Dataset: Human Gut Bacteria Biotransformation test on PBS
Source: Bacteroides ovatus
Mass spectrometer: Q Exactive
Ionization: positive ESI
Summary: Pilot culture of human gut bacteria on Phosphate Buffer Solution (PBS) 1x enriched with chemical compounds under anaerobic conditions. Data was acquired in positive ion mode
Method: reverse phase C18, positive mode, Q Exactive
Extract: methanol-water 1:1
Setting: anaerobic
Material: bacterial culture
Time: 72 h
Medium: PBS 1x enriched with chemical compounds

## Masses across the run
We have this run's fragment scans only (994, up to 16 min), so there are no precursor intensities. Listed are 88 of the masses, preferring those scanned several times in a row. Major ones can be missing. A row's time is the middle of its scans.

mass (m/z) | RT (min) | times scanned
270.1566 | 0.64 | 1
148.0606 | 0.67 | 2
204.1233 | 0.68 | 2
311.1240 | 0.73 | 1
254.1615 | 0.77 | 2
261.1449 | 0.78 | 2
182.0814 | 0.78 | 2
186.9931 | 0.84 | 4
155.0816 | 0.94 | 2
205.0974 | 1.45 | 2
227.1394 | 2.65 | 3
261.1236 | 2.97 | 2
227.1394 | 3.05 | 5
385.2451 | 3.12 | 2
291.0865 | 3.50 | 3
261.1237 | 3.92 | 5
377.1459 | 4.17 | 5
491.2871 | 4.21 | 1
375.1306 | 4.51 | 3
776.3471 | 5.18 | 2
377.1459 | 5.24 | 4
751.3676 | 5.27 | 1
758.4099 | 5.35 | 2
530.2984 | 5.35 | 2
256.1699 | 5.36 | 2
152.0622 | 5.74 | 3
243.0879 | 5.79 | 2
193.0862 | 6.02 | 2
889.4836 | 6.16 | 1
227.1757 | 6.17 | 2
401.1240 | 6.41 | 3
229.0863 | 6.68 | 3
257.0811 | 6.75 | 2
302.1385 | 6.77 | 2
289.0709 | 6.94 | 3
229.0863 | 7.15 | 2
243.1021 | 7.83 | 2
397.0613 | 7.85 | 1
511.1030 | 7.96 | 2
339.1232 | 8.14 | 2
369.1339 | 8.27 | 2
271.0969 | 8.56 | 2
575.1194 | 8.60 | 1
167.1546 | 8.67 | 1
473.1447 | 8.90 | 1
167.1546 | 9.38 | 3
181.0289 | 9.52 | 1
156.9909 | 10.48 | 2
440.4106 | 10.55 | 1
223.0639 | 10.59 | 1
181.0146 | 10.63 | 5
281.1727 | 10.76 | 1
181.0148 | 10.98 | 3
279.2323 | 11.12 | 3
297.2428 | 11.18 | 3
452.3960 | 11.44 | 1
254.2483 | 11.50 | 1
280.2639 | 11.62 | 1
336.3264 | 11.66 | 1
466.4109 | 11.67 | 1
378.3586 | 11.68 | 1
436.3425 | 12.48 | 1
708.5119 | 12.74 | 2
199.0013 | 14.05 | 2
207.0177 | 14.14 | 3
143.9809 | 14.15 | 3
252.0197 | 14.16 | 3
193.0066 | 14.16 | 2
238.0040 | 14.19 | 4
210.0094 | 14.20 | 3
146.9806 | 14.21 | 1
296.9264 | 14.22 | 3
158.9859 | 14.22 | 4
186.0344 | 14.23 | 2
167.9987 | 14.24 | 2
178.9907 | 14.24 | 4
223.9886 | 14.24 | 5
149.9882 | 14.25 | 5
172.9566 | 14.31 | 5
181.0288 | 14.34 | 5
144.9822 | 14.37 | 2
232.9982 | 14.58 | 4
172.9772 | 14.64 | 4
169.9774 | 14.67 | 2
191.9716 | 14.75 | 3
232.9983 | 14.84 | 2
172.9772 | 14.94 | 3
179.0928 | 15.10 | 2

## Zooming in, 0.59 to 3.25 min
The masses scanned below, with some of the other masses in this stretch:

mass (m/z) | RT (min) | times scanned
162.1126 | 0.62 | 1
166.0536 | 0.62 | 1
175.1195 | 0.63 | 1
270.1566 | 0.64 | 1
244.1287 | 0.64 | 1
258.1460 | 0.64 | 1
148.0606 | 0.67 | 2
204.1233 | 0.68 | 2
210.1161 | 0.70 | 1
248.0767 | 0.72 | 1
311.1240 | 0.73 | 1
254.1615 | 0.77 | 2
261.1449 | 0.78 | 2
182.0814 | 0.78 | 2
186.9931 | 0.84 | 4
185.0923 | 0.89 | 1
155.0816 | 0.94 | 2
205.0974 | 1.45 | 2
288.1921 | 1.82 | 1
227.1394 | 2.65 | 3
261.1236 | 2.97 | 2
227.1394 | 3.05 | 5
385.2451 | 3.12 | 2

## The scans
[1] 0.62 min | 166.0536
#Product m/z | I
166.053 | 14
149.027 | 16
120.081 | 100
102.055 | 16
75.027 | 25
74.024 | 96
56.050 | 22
[M+H]+ of C5H11NO3S, probably Methionine sulfoxide, C[S+]([O-])CCC(N)C(=O)O. Estimated probability 0.87.
Peak formulas, by exact mass: 56.050: C3H6N+; 74.024: C2H4NO2+ (loss of C3H8OS); 102.055: C4H8NO2+ (*CCC(N)C(=O)O); 149.027: C5H9O3S+ (loss of NH3); 166.053: C5H12NO3S+ (precursor)
Candidates for C5H11NO3S [M+H]+, with the chance of each: 87% Methionine sulfoxide, C[S+]([O-])CCC(N)C(=O)O; 13% something else

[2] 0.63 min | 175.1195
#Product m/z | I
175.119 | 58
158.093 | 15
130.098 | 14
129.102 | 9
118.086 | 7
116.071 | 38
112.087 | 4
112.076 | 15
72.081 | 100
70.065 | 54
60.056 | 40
C6H14N4O2, [M+H]+: Arginine or an isomer (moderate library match). N=C(N)NCCCC(N)C(=O)O.
Peak formulas, by exact mass: 70.065: C4H8N+; 72.081: C4H10N+; 112.087: C5H10N3+ (loss of CH5NO2); 116.071: C5H10NO2+ (loss of CH5N3); 130.098: C5H12N3O+ (loss of CH3NO); 158.093: C6H12N3O2+ (loss of NH3); 175.119: C6H15N4O2+ (precursor)

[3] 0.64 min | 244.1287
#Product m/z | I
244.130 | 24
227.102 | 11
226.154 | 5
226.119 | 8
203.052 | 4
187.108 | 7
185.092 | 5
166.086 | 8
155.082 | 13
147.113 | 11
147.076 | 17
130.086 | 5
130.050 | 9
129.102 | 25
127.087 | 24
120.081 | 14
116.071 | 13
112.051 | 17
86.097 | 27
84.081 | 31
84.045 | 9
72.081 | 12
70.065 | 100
Mass differences fit NH3 to 227.102.

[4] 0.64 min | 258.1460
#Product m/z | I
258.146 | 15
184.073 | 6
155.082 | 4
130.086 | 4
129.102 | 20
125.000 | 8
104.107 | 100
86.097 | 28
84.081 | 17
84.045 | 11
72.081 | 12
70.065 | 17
Ion formula C11H20N3O4+; adduct and structure open. Estimated probability 0.99. Likely class: Carboxylic acids and derivatives.
Peak formulas, by exact mass: 70.065: C4H8N+; 72.081: C4H10N+; 84.045: C4H6NO+; 84.081: C5H10N+; 86.097: C5H12N+; 104.107: C5H14NO+; 129.102: C6H13N2O+; 130.086: C6H12NO2+; 155.082: C7H11N2O2+; 258.146: C11H20N3O4+ (precursor)

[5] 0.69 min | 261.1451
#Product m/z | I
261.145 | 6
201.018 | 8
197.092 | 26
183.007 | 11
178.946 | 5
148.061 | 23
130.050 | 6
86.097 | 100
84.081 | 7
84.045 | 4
Tentative: Leu-Glu (C11H20N2O5, [M+H]+), C(N)(CC(C)C)C(=O)NC(CCC(=O)O)C(=O)O, or a close isomer.
Peak formulas, by exact mass: 84.045: C4H6NO+; 84.081: C5H10N+; 86.097: C5H12N+; 130.050: C5H8NO3+; 148.061: C5H10NO4+; 261.145: C11H21N2O5+ (precursor)

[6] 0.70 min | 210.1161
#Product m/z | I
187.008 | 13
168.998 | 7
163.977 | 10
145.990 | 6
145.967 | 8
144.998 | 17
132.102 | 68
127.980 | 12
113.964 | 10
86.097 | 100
Formula candidates: C8H20NO3S+, score 0.12.

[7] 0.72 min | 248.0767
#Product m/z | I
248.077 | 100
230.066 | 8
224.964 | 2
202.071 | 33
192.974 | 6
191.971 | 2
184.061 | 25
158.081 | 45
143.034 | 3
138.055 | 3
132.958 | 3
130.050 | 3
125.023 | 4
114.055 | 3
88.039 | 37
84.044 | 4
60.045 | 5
C9H14NO7+; most likely C9H13NO7 as [M+H]+. No structure assigned. Estimated probability 0.87.
Peak formulas, by exact mass: 60.045: C2H6NO+; 84.044: C4H6NO+; 88.039: C3H6NO2+; 114.055: C5H8NO2+; 125.023: C6H5O3+; 130.050: C5H8NO3+; 138.055: C7H8NO2+; 143.034: C6H7O4+; 158.081: C7H12NO3+ (loss of C2H2O4); 184.061: C8H10NO4+ (loss of CH2O2 + H2O); 202.071: C8H12NO5+ (loss of CH2O2); 230.066: C9H12NO6+ (loss of H2O); 248.077: C9H14NO7+ (precursor)

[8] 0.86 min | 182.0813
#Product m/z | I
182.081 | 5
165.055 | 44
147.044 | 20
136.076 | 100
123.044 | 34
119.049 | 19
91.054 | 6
[M+H]+ of Tyrosine (C9H11NO3); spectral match. NC(Cc1ccc(O)cc1)C(=O)O Regioisomers cannot be ruled out by MS2.
Peak formulas, by exact mass: 91.054: C7H7+ (loss of C2H5NO3); 119.049: C8H7O+ (loss of CH5NO2); 123.044: C7H7O2+ (loss of C2H5NO); 136.076: C8H10NO+ (loss of CH2O2); 147.044: C9H7O2+ (loss of H2O + NH3); 165.055: C9H9O3+ (loss of NH3); 182.081: C9H12NO3+ (precursor)

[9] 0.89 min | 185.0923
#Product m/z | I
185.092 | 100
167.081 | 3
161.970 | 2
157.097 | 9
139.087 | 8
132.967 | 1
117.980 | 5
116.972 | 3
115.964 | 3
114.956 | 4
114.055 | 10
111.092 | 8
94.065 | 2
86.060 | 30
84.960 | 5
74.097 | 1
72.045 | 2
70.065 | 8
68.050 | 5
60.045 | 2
Ion formula C8H13N2O3+; adduct and structure open. Estimated probability 1.00.
Peak formulas, by exact mass: 60.045: C2H6NO+; 68.050: C4H6N+; 70.065: C4H8N+; 72.045: C3H6NO+; 86.060: C4H8NO+ (loss of C4H5NO2); 94.065: C6H8N+ (loss of C2H5NO3); 111.092: C6H11N2+ (loss of C2H2O3); 114.055: C5H8NO2+ (loss of C3H5NO); 139.087: C7H11N2O+ (loss of CH2O2); 157.097: C7H13N2O2+ (loss of CO); 167.081: C8H11N2O2+ (loss of H2O); 185.092: C8H13N2O3+ (precursor)
Candidates for C8H12N2O3 [M+H]+, with the chance of each: 23% S,R,R-cyclo(Ala, OHPro), CC1N=C(O)C2CC(O)CN2C1=O; 4% O=C1NC(CO)C(=O)N2CCCC12; 73% something else

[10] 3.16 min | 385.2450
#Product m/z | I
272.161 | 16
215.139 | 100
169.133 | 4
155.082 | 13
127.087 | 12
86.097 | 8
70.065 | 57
C18H33N4O5+; most likely C18H32N4O5 as [M+H]+. No structure assigned. Estimated probability 0.99.
Peak formulas, by exact mass: 70.065: C4H8N+; 86.097: C5H12N+; 127.087: C6H11N2O+; 155.082: C7H11N2O2+; 169.133: C9H17N2O+; 215.139: C10H19N2O3+; 272.161: C12H22N3O4+
Candidates for C18H32N4O5 [M+H]+, with the chance of each: 11% CC(C)CC(N)C(=O)NCC(=O)N1CCCC1C(=O)NC(C(=O)O)C(C)C (in silico); 9% CCC(C)C(N)C(=O)NCC(=O)N1CCCC1C(=O)NC(C(=O)O)C(C)C (in silico); 80% something else

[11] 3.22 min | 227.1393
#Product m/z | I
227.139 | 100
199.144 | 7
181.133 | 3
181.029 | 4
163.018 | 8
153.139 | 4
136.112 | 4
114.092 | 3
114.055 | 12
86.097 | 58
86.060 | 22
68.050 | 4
Putatively cyclo(L-Leu-L-4-Hyp) (C11H18N2O3, [M+H]+): CC(C)CC1NC(=O)C2CC(O)CN2C1=O A positional isomer or stereoisomer could give the same spectrum.
Peak formulas, by exact mass: 68.050: C4H6N+; 86.060: C4H8NO+; 86.097: C5H12N+; 114.055: C5H8NO2+; 114.092: C6H12NO+; 136.112: C9H14N+ (loss of C2H5NO3); 153.139: C9H17N2+ (loss of C2H2O3); 181.133: C10H17N2O+ (loss of CH2O2); 199.144: C10H19N2O2+ (loss of CO); 227.139: C11H19N2O3+ (precursor)

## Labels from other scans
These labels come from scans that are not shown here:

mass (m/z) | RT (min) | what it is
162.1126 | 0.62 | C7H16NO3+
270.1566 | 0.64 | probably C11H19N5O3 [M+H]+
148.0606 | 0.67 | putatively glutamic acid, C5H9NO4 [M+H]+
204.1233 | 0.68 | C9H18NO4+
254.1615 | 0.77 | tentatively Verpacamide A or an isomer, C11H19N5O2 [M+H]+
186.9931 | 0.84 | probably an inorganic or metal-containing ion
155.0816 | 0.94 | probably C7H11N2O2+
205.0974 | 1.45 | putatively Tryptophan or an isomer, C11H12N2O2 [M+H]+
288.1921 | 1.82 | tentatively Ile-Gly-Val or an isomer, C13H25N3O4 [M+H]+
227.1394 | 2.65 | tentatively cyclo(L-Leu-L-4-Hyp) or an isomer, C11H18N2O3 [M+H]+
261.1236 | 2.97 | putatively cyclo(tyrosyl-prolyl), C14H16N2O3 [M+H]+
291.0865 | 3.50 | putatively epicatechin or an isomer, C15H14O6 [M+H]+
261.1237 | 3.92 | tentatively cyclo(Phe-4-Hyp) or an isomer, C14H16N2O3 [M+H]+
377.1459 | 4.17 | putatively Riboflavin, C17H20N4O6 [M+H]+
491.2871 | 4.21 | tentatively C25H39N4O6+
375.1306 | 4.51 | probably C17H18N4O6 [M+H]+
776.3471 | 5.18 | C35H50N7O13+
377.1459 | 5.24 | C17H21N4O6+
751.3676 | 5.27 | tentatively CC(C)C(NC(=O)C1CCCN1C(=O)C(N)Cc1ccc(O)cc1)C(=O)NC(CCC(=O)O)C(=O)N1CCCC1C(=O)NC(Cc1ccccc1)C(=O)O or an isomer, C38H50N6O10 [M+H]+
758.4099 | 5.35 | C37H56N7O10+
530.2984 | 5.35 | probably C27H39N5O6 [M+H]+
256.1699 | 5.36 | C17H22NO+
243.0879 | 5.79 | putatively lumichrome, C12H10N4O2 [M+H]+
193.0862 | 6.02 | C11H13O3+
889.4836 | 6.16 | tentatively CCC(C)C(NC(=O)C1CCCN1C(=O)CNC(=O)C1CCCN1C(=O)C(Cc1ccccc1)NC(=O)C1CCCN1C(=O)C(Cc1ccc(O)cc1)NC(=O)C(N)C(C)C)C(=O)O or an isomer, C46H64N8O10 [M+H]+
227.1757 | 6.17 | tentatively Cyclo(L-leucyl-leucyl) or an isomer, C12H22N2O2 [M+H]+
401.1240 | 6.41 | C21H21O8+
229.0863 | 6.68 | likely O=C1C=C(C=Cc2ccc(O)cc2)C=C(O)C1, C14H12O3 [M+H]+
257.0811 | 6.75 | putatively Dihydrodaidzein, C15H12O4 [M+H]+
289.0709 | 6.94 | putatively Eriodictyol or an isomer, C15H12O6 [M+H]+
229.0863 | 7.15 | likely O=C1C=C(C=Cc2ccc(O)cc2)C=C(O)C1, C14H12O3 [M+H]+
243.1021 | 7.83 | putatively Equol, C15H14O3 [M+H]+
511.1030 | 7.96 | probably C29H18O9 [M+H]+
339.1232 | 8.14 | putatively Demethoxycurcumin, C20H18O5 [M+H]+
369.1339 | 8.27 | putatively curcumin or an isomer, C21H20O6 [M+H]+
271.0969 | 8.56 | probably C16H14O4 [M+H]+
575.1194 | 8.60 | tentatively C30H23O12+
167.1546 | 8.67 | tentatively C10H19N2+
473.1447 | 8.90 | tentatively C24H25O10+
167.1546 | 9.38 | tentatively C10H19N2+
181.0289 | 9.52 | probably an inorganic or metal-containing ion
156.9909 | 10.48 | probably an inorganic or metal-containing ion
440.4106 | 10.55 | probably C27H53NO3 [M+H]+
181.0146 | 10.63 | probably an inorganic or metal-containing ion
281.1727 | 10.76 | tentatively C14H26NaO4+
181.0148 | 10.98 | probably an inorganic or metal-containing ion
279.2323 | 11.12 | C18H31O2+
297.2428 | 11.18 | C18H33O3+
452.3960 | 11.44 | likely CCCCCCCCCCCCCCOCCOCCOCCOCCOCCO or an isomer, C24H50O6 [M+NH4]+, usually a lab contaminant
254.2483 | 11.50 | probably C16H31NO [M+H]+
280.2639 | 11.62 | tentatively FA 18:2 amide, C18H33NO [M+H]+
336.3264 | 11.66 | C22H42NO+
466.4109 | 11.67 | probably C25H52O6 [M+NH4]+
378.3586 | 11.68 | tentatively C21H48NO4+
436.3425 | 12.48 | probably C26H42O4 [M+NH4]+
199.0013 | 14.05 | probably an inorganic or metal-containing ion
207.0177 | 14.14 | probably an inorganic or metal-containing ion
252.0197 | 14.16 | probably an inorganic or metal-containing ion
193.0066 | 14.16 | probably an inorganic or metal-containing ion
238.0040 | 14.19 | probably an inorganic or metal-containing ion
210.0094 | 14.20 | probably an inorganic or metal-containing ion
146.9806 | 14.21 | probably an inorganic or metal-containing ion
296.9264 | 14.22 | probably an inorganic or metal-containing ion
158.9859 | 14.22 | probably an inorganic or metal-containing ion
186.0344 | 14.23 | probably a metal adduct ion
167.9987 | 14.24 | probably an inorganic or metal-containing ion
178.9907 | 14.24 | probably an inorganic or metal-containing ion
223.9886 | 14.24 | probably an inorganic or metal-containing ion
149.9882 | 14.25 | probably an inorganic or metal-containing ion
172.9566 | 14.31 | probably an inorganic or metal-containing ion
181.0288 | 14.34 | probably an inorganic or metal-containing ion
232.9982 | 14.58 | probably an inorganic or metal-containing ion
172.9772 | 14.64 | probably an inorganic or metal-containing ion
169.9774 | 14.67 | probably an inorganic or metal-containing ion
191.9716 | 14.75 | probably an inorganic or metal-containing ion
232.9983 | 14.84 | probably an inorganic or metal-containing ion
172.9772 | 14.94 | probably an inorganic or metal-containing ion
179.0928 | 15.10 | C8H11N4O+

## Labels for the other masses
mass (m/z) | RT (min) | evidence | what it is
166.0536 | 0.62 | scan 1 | likely Methionine sulfoxide, C5H11NO3S [M+H]+
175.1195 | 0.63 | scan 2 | tentatively Arginine or an isomer, C6H14N4O2 [M+H]+
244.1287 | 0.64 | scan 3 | unlabelled
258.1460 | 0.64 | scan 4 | C11H20N3O4+
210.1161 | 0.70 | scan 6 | unlabelled
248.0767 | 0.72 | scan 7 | probably C9H13NO7 [M+H]+
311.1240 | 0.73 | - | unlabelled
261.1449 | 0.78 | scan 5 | tentatively Leu-Glu or an isomer, C11H20N2O5 [M+H]+
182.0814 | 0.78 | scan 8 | putatively Tyrosine, C9H11NO3 [M+H]+
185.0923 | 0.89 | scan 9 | C8H13N2O3+
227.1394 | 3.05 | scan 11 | putatively cyclo(L-Leu-L-4-Hyp) or an isomer, C11H18N2O3 [M+H]+
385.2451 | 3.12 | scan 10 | probably C18H32N4O5 [M+H]+
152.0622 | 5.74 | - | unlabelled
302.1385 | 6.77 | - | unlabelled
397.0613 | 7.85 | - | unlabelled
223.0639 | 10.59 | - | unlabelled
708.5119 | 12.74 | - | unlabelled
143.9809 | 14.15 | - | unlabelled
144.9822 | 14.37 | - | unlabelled